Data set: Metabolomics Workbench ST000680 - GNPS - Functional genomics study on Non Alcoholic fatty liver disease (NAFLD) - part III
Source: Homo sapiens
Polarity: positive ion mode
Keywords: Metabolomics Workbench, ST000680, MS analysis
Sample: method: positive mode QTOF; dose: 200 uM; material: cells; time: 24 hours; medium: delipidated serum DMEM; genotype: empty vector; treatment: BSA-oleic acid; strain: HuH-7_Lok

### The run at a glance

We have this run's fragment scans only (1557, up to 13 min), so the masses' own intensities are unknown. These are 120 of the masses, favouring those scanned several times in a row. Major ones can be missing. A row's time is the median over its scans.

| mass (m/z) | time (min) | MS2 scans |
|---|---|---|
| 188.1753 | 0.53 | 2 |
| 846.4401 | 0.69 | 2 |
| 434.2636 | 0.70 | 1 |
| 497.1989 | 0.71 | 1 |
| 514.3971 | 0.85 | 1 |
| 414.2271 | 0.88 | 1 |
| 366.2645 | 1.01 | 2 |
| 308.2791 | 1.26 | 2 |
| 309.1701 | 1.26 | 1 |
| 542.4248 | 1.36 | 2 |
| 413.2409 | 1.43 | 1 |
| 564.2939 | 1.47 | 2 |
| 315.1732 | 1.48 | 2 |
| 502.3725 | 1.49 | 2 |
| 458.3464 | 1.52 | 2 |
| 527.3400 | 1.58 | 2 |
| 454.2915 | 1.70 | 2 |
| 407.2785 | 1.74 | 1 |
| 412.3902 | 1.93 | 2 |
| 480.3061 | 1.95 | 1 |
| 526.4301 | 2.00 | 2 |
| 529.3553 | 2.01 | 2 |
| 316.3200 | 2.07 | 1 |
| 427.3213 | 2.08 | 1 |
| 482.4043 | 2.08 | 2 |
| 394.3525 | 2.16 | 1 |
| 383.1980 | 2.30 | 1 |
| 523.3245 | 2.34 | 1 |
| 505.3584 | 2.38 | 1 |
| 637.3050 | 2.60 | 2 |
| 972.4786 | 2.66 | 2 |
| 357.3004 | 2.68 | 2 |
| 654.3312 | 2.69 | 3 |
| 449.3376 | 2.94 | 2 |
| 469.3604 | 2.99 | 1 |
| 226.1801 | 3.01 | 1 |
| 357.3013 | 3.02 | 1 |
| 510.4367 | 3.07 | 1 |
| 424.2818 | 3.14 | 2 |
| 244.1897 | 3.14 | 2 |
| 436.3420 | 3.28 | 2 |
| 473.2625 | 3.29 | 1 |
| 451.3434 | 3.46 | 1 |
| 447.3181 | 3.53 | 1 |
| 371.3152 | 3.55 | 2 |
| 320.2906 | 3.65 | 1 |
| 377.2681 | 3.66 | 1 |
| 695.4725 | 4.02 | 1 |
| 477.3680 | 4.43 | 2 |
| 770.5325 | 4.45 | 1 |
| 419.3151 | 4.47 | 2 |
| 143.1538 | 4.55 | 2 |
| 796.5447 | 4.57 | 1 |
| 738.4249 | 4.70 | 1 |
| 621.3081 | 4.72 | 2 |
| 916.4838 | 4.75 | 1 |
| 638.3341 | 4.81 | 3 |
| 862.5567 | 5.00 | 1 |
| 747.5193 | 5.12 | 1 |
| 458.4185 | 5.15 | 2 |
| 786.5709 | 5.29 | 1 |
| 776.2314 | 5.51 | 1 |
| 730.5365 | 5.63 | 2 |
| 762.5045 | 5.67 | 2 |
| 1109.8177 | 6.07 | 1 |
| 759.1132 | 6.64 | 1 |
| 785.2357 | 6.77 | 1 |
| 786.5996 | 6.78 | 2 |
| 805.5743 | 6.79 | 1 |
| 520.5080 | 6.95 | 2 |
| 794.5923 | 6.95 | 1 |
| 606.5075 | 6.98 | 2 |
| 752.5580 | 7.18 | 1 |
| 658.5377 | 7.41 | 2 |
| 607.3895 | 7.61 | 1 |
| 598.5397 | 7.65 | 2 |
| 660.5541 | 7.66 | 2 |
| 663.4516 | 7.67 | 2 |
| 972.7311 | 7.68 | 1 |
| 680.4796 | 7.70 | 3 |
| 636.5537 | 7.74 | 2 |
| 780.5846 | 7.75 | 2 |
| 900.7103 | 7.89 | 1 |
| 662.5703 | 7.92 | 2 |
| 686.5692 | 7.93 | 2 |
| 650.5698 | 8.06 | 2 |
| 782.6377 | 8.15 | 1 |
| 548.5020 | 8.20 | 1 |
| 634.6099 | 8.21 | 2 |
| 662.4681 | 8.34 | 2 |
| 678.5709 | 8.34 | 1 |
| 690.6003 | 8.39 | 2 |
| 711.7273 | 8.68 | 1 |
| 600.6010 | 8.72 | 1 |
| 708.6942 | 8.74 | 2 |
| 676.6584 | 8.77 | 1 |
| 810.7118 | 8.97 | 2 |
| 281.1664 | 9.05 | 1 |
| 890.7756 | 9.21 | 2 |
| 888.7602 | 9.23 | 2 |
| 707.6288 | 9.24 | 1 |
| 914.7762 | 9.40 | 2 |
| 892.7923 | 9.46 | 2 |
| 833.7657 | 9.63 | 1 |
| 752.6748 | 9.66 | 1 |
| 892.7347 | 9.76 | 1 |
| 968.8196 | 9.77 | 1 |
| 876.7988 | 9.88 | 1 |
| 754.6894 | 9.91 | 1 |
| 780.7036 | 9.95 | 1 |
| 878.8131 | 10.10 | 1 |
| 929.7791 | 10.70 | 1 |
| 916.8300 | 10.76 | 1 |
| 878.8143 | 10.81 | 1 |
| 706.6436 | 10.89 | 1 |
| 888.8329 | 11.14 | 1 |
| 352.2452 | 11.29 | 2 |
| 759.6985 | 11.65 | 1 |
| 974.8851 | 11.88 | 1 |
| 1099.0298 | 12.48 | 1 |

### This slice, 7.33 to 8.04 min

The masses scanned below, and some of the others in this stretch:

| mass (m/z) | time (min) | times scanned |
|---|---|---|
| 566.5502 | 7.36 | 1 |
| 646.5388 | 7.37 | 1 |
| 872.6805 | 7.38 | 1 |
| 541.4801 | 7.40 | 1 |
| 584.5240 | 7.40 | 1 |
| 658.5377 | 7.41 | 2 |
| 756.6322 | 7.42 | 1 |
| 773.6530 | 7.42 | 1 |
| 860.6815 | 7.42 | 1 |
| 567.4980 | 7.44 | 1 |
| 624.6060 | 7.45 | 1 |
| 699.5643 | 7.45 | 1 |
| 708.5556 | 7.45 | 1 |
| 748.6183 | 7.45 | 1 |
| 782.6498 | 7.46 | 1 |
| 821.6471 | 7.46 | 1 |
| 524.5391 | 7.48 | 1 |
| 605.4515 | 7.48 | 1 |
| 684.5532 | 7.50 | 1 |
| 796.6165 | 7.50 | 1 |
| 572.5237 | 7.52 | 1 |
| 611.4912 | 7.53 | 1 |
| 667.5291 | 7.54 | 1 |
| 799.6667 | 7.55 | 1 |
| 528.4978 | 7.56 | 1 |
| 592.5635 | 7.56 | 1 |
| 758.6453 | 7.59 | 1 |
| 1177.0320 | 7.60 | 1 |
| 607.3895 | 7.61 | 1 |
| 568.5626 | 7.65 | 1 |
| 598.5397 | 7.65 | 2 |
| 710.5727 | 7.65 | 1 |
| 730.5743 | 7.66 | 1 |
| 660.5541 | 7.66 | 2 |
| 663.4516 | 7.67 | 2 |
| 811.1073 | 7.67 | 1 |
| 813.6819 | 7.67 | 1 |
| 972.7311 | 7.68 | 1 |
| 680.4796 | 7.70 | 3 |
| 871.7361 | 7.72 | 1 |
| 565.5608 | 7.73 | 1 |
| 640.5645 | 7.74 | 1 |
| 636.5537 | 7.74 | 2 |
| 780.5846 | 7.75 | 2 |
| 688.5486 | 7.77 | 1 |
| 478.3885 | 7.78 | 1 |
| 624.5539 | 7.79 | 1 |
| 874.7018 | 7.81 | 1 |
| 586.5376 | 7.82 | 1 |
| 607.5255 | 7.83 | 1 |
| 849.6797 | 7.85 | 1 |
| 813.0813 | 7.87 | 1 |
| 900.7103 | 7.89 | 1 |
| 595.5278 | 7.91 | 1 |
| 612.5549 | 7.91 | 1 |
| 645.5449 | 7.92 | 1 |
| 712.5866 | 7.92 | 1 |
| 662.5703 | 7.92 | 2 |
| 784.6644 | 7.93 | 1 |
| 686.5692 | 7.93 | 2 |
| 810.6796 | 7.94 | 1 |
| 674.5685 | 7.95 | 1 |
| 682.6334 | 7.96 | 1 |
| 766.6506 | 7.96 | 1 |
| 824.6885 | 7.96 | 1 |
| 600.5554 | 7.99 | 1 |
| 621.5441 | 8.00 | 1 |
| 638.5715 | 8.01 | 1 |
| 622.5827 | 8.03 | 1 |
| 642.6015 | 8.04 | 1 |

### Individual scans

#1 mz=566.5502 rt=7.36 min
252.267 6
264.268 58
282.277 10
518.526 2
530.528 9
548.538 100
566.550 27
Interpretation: Lipid: Cer 18:1;O2/18:0 (C36H71NO3, [M+H]+).
Annotated peaks:
566.550 C36H72NO3+ (precursor)
548.538 C36H70NO2+ (H2O lost)
530.528 C36H68NO+ (2 H2O lost)
264.268 C18H34N+

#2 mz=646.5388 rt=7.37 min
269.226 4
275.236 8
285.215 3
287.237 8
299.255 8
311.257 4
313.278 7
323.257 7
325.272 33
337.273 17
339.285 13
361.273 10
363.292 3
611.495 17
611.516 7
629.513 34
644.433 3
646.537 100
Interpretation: Likely formula C40H68O5 ([M+NH4]+, ion C40H72NO5+). Class: Glycerolipids.
Annotated peaks:
646.537 C40H72NO5+ (precursor)
629.513 C40H69O5+ (NH3 lost)
361.273 C23H37O3+
337.273 C21H37O3+
325.272 C20H37O3+
323.257 C20H35O3+
311.257 C19H35O3+
287.237 C20H31O+
275.236 C19H31O+
269.226 C20H29+

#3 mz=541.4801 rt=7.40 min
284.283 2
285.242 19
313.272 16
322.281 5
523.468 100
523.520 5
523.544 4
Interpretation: Tentative composition C33H65O5+. This ion alone may not settle the call.

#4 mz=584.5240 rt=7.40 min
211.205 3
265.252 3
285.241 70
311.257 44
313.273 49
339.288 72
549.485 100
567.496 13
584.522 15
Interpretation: Fragments are those of a diacylglycerol. Mass fits DG 32:1, C35H66O5, as [M+NH4]+.
Annotated peaks:
584.522 C35H70NO5+ (precursor)
567.496 C35H67O5+ (NH3 lost)
549.485 C35H65O4+ (H2O + NH3 lost)
339.288 C21H39O3+
313.273 C19H37O3+
311.257 C19H35O3+
285.241 C17H33O3+

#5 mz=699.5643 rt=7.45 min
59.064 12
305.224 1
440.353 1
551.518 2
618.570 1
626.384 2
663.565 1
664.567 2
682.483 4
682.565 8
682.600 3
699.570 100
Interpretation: Ion formula C43H75N2O5+; adduct and structure open. This ion alone may not settle the call.

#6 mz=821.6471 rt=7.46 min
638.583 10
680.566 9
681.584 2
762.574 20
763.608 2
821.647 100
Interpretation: Probably SM 41:2;O2, C46H91N2O6P, as [M+Na]+.
Annotated peaks:
821.647 C46H91N2NaO6P+ (precursor)
762.574 C43H82NNaO6P+ (C3H9N lost)

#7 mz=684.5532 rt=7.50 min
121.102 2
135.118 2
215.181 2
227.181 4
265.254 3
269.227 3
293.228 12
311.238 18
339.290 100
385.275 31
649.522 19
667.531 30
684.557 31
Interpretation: Level 3: DG 18:1_22:6 | C43H70O5 | [M+NH4]+.
Annotated peaks:
684.557 C43H74NO5+ (precursor)
667.531 C43H71O5+ (NH3 lost)
649.522 C43H69O4+ (H2O + NH3 lost)
385.275 C25H37O3+
339.290 C21H39O3+
311.238 C22H31O+
293.228 C22H29+

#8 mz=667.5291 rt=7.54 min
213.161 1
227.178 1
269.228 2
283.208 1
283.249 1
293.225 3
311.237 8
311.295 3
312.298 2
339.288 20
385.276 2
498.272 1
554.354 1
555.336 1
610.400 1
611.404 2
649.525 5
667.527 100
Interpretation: Appears at about the same time as scan 7, and together they fit one molecule, C43H70O5, as [M+NH4]+ there and [M+H]+ here. That would make the ion C43H71O5+.
Annotated peaks:
667.527 C43H71O5+ (precursor)
385.276 C25H37O3+
339.288 C21H39O3+
311.295 C20H39O2+
311.237 C22H31O+
293.225 C22H29+

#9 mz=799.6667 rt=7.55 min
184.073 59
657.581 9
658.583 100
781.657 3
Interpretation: Comes out with scan 6, and together they fit one molecule, C46H91N2O6P, as [M+Na]+ there and [M+H]+ here. Level 3: SM 41:2;O2 | C46H91N2O6P | [M+H]+.
Annotated peaks:
184.073 C5H15NO4P+

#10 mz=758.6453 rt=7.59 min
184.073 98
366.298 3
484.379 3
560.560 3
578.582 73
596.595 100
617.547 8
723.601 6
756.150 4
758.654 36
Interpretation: Mass differences fit C6H10O5 to 596.595, C6H12O6 to 578.582.

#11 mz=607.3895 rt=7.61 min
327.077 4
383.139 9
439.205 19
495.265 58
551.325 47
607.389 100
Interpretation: Likely formula C38H55O4P ([M+H]+, ion C38H56O4P+). Class: Organic phosphoric acids and derivatives.
Annotated peaks:
607.389 C38H56O4P+ (precursor)
551.325 C34H48O4P+ (C4H8 lost)
495.265 C30H40O4P+
439.205 C26H32O4P+
383.139 C22H24O4P+
327.077 C18H16O4P+
Candidates for C38H55O4P [M+H]+, with the chance of each:
CC(C)(C)c1ccc(OP(=O)(Oc2ccc(C(C)(C)C)cc2C(C)(C)C)Oc2ccc(C(C)(C)C)cc2C(C)(C)C)cc1 (in silico) (16%)
(2-tert-butylphenyl) bis(2,4-ditert-butylphenyl) phosphate, CC(C)(C)c1ccc(OP(=O)(Oc2ccccc2C(C)(C)C)Oc2ccc(C(C)(C)C)cc2C(C)(C)C)c(C(C)(C)C)c1 (4%)
other (80%)

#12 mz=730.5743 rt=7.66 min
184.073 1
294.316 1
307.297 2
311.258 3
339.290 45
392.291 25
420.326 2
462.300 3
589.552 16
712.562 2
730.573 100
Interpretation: Tentatively the lipid PE O-36:2 (C41H80NO7P, [M+H]+).
Annotated peaks:
730.573 C41H81NO7P+ (precursor)
712.562 C41H79NO6P+ (H2O lost)
589.552 C39H73O3+
462.300 C23H45NO6P+
420.326 C22H47NO4P+
392.291 C20H43NO4P+
339.290 C21H39O3+
311.258 C19H35O3+
307.297 C21H39O+

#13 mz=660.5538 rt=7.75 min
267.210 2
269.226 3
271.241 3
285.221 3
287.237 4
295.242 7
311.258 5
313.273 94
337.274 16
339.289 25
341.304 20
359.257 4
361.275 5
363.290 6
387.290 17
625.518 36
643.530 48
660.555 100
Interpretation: Level 3: DG 38:5 | C41H70O5 | [M+NH4]+.
Annotated peaks:
660.555 C41H74NO5+ (precursor)
643.530 C41H71O5+ (NH3 lost)
625.518 C41H69O4+ (H2O + NH3 lost)
387.290 C25H39O3+
363.290 C23H39O3+
361.275 C23H37O3+
359.257 C23H35O3+
341.304 C21H41O3+
339.289 C21H39O3+
337.274 C21H37O3+
313.273 C19H37O3+
311.258 C19H35O3+
295.242 C22H31+
287.237 C20H31O+

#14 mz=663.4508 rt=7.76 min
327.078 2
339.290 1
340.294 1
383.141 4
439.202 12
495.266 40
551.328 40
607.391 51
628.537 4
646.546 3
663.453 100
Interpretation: Level 2: Tris(2,4-di-tert-butylphenyl)phosphate | C42H63O4P | [M+H]+ | CC(C)(C)c1ccc(OP(=O)(Oc2ccc(C(C)(C)C)cc2C(C)(C)C)Oc2ccc(C(C)(C)C)cc2C(C)(C)C)c(C(C)(C)C)c1.
Annotated peaks:
663.453 C42H64O4P+ (precursor)
607.391 C38H56O4P+ (C4H8 lost)
551.328 C34H48O4P+
495.266 C30H40O4P+
439.202 C26H32O4P+
383.141 C22H24O4P+

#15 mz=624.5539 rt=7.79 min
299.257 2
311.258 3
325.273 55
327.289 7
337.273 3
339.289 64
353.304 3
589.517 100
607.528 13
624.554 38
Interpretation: The fragments point to diacylglycerol: DG 17:1_18:1, C38H70O5, [M+NH4]+.
Annotated peaks:
624.554 C38H74NO5+ (precursor)
607.528 C38H71O5+ (NH3 lost)
589.517 C38H69O4+ (H2O + NH3 lost)
339.289 C21H39O3+
327.289 C20H39O3+
325.273 C20H37O3+

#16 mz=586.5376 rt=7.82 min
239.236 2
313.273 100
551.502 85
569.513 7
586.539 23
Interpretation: The fragments point to diacylglycerol: DG 16:0_16:0, C35H68O5, [M+NH4]+.
Annotated peaks:
586.539 C35H72NO5+ (precursor)
569.513 C35H69O5+ (NH3 lost)
551.502 C35H67O4+ (H2O + NH3 lost)
313.273 C19H37O3+

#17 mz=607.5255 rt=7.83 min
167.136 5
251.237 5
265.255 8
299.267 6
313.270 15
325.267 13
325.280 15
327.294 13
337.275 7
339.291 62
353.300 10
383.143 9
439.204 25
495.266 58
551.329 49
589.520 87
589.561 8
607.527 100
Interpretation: Appears at about the same time as scan 15, and the two masses fit one molecule, C38H70O5, as [M+NH4]+ there and [M+H]+ here. The ion is then C38H71O5+.

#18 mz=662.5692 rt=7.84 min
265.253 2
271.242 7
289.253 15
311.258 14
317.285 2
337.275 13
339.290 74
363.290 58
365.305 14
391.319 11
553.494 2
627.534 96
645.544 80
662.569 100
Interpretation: The fragments point to diacylglycerol: DG 18:1_20:3, C41H72O5, [M+NH4]+. Double-bond positions are not determined.
Annotated peaks:
662.569 C41H76NO5+ (precursor)
645.544 C41H73O5+ (NH3 lost)
627.534 C41H71O4+ (H2O + NH3 lost)
391.319 C25H43O3+
365.305 C23H41O3+
363.290 C23H39O3+
339.290 C21H39O3+
337.275 C21H37O3+
311.258 C19H35O3+
289.253 C20H33O+
271.242 C20H31+

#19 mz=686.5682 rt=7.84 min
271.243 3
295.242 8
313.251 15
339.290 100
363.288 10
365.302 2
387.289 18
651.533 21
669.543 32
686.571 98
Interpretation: DG 40:6, C43H72O5, [M+NH4]+; diacylglycerol by its class-specific fragments.
Annotated peaks:
686.571 C43H76NO5+ (precursor)
669.543 C43H73O5+ (NH3 lost)
651.533 C43H71O4+ (H2O + NH3 lost)
387.289 C25H39O3+
363.288 C23H39O3+
339.290 C21H39O3+
313.251 C22H33O+
295.242 C22H31+

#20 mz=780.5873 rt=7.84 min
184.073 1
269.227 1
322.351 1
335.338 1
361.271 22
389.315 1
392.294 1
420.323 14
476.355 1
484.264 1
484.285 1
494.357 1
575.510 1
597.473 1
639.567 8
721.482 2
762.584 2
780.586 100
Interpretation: Ion formula C45H83NO7P+; adduct and structure open.
Annotated peaks:
780.586 C45H83NO7P+ (precursor)
762.584 C45H81NO6P+ (H2O lost)
639.567 C43H75O3+
420.323 C22H47NO4P+
269.227 C20H29+

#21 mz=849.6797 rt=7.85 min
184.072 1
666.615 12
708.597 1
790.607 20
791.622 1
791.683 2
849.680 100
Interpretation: [M+Na]+ of SM 43:2;O2, C48H95N2O6P.
Annotated peaks:
849.680 C48H95N2NaO6P+ (precursor)
790.607 C45H86NNaO6P+ (C3H9N lost)

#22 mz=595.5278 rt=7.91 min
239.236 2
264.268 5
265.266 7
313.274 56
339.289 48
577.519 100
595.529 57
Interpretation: Tentative composition C37H71O5+.
Annotated peaks:
595.529 C37H71O5+ (precursor)
577.519 C37H69O4+ (H2O lost)
339.289 C21H39O3+
313.274 C19H37O3+

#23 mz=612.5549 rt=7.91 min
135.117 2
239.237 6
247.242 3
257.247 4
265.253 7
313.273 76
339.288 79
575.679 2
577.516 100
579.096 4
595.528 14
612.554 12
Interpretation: Level 3: DG 16:0_18:1 | C37H70O5 | [M+NH4]+.
Annotated peaks:
612.554 C37H74NO5+ (precursor)
595.528 C37H71O5+ (NH3 lost)
577.516 C37H69O4+ (H2O + NH3 lost)
339.288 C21H39O3+
313.273 C19H37O3+
265.253 C18H33O+
257.247 C16H33O2+
239.237 C16H31O+

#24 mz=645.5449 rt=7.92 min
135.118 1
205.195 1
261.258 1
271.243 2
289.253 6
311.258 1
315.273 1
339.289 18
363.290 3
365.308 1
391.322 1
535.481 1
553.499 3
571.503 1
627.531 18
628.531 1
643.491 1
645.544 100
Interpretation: Elutes with scan 18, and together they fit one molecule, C41H72O5, as [M+NH4]+ there and [M+H]+ here. That would make the ion C41H73O5+.
Annotated peaks:
645.544 C41H73O5+ (precursor)
627.531 C41H71O4+ (H2O lost)
553.499 C38H65O2+ (C3H8O3 lost)
391.322 C25H43O3+
363.290 C23H39O3+
339.289 C21H39O3+
289.253 C20H33O+
271.243 C20H31+
205.195 C15H25+

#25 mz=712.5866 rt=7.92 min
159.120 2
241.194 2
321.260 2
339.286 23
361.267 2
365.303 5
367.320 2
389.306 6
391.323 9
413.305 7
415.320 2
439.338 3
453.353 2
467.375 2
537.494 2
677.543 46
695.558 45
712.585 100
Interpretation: Ion formula C45H78NO5+; adduct and structure open. Class: Glycerolipids.
Annotated peaks:
712.585 C45H78NO5+ (precursor)
695.558 C45H75O5+ (NH3 lost)
415.320 C27H43O3+
413.305 C27H41O3+
391.323 C28H41N+•
389.306 C25H41O3+
367.320 C23H43O3+
365.303 C23H41O3+
241.194 C18H25+

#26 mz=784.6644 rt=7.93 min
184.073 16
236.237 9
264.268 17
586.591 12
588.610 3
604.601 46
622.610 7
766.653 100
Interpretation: Likely formula C46H89NO8 ([M+H]+, ion C46H90NO8+).
Annotated peaks:
766.653 C46H88NO7+ (H2O lost)
622.610 C40H80NO3+
604.601 C40H78NO2+
586.591 C40H76NO+
264.268 C18H34N+
236.237 C16H30N+

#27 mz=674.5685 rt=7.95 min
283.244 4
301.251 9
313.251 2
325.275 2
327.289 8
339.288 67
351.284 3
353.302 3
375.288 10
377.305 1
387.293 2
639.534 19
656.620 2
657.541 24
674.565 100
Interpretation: C40H77NNaO5+ fits the precursor's mass; [M+Na]+ of C40H77NO5. Structure not assigned.
Annotated peaks:
674.565 C40H77NNaO5+ (precursor)
657.541 C40H74NaO5+ (NH3 lost)
375.288 C22H40NaO3+
353.302 C20H42NaO3+
327.289 C20H39O3+

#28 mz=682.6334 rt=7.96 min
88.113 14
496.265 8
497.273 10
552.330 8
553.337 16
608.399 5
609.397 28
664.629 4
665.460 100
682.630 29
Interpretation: Tentative composition C42H84NO5+. Some main peaks are unassigned, so the spectrum may be mixed.

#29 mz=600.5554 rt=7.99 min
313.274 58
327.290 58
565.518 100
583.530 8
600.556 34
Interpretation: Lipid: DG 16:0_17:0 (C36H70O5, [M+NH4]+).
Annotated peaks:
600.556 C36H74NO5+ (precursor)
583.530 C36H71O5+ (NH3 lost)
565.518 C36H69O4+ (H2O + NH3 lost)
327.290 C20H39O3+
313.274 C19H37O3+

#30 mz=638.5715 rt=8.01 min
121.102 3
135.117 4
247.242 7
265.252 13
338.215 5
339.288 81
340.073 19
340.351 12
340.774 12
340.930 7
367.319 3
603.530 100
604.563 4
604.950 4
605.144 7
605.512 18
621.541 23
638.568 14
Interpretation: [M+NH4]+ of DG 18:1_18:1, C39H72O5 (rule-based lipid annotation).
Annotated peaks:
638.568 C39H76NO5+ (precursor)
621.541 C39H73O5+ (NH3 lost)
603.530 C39H71O4+ (H2O + NH3 lost)
339.288 C21H39O3+
265.252 C18H33O+
247.242 C18H31+
135.117 C10H15+

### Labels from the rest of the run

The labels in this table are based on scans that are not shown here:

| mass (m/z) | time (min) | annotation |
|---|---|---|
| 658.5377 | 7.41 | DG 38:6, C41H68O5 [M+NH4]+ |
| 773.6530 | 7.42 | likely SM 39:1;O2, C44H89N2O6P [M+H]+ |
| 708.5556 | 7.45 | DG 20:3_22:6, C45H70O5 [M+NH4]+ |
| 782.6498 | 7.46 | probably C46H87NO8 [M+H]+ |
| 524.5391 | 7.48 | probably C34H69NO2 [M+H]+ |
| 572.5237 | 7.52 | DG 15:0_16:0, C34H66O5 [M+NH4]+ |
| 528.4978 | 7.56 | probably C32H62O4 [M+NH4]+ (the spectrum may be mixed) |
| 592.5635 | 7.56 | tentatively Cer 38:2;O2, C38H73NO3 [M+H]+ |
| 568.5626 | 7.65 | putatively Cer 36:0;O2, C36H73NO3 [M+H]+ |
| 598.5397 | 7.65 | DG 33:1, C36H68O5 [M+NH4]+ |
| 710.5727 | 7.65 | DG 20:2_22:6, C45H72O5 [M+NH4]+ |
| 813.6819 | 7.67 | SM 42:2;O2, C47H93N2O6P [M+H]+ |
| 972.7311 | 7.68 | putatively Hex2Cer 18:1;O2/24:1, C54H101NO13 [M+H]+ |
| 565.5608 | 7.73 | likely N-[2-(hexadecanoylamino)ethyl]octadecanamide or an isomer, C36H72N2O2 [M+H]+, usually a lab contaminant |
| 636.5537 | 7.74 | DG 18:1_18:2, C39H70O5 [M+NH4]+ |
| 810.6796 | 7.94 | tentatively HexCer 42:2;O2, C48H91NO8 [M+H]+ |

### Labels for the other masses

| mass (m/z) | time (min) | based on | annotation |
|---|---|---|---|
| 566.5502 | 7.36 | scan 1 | Cer 18:1;O2/18:0, C36H71NO3 [M+H]+ |
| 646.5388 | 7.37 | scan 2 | probably C40H68O5 [M+NH4]+ |
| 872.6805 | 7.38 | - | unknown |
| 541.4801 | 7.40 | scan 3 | tentatively C33H65O5+ |
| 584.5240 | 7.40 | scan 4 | DG 32:1, C35H66O5 [M+NH4]+ |
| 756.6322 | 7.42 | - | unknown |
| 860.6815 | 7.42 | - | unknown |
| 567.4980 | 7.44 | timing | probably [M+H]+ of the molecule that gives 584.5240 (DG 32:1) |
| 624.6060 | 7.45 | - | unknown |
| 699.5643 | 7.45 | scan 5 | probably C43H75N2O5+ |
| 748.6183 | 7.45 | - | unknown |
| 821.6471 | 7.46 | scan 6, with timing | probably [M+Na]+ of the molecule that gives 799.6667 (SM 41:2;O2) |
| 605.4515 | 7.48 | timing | probably [M+K]+ of the molecule that gives 584.5240 (DG 32:1) |
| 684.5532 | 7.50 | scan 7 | DG 18:1_22:6, C43H70O5 [M+NH4]+ |
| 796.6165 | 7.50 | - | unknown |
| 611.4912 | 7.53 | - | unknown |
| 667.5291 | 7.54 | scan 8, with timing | probably [M+H]+ of the molecule that gives 684.5532 (DG 18:1_22:6) |
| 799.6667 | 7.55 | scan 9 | SM 41:2;O2, C46H91N2O6P [M+H]+ |
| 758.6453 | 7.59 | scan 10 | unknown |
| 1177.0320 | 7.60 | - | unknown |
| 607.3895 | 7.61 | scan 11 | probably C38H55O4P [M+H]+ |
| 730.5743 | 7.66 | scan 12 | tentatively PE O-36:2, C41H80NO7P [M+H]+ |
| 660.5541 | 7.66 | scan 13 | DG 38:5, C41H70O5 [M+NH4]+ |
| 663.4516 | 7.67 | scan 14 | putatively Tris(2,4-di-tert-butylphenyl)phosphate, C42H63O4P [M+H]+, usually a lab contaminant |
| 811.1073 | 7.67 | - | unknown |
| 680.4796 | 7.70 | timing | probably [M+NH4]+ of the molecule that gives 663.4516 (putatively Tris(2,4-di-tert-butylphenyl)phosphate), usually a lab contaminant |
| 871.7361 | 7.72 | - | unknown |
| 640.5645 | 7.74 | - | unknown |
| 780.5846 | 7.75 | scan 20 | C45H83NO7P+ |
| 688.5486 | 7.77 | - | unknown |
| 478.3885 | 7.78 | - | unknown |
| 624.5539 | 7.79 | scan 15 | DG 17:1_18:1, C38H70O5 [M+NH4]+ |
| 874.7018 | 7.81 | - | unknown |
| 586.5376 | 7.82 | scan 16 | DG 16:0_16:0, C35H68O5 [M+NH4]+ |
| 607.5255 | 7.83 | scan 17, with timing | probably [M+H]+ of the molecule that gives 624.5539 (DG 17:1_18:1) |
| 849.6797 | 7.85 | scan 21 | SM 43:2;O2, C48H95N2O6P [M+Na]+ |
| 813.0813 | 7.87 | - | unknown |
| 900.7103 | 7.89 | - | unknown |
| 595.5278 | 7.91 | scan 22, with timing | probably [M+H]+ of the molecule that gives 612.5549 (DG 16:0_18:1) |
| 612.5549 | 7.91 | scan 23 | DG 16:0_18:1, C37H70O5 [M+NH4]+ |
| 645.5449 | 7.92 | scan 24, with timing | probably [M+H]+ of the molecule that gives 662.5703 (DG 18:1_20:3) |
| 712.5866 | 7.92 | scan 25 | C45H78NO5+ |
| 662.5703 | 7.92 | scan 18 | DG 18:1_20:3, C41H72O5 [M+NH4]+ |
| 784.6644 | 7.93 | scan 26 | probably C46H89NO8 [M+H]+ |
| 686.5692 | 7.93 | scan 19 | DG 40:6, C43H72O5 [M+NH4]+ |
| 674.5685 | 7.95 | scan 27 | probably C40H77NO5 [M+Na]+ |
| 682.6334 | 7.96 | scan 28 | tentatively C42H84NO5+ (the spectrum may be mixed) |
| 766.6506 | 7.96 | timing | probably [M+H-H2O]+ of the molecule that gives 784.6644 (C46H89NO8) |
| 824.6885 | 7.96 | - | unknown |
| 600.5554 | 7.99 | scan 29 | DG 16:0_17:0, C36H70O5 [M+NH4]+ |
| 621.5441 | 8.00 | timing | probably [M+H]+ of the molecule that gives 638.5715 (DG 18:1_18:1) |
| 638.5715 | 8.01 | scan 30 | DG 18:1_18:1, C39H72O5 [M+NH4]+ |
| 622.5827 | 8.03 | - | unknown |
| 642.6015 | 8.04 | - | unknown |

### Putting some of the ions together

- At 7.40 min, 3 masses probably come from one molecule, DG 32:1 (C35H66O5): 584.5240 [M+NH4]+, 567.4980 [M+H]+ and 605.4515 [M+K]+.
- At 7.50 min, 2 masses probably come from one molecule, DG 18:1_22:6 (C43H70O5): 684.5532 [M+NH4]+ and 667.5291 [M+H]+.
- At 7.55 min, 2 masses probably come from one molecule, SM 41:2;O2 (C46H91N2O6P): 799.6667 [M+H]+ and 821.6471 [M+Na]+.
- At 7.67 min, 2 masses probably come from one molecule, putatively Tris(2,4-di-tert-butylphenyl)phosphate (C42H63O4P), usually a lab contaminant: 663.4516 [M+H]+ and 680.4796 [M+NH4]+.
- At 7.79 min, 2 masses probably come from one molecule, DG 17:1_18:1 (C38H70O5): 624.5539 [M+NH4]+ and 607.5255 [M+H]+.
- At 7.91 min, 2 masses probably come from one molecule, DG 16:0_18:1 (C37H70O5): 612.5549 [M+NH4]+ and 595.5278 [M+H]+.
- At 7.92 min, 2 masses probably come from one molecule, DG 18:1_20:3 (C41H72O5): 662.5703 [M+NH4]+ and 645.5449 [M+H]+.
- At 7.93 min, 2 masses probably come from one molecule, C46H89NO8: 784.6644 [M+H]+ and 766.6506 [M+H-H2O]+.
- At 8.01 min, 2 masses probably come from one molecule, DG 18:1_18:1 (C39H72O5): 638.5715 [M+NH4]+ and 621.5441 [M+H]+.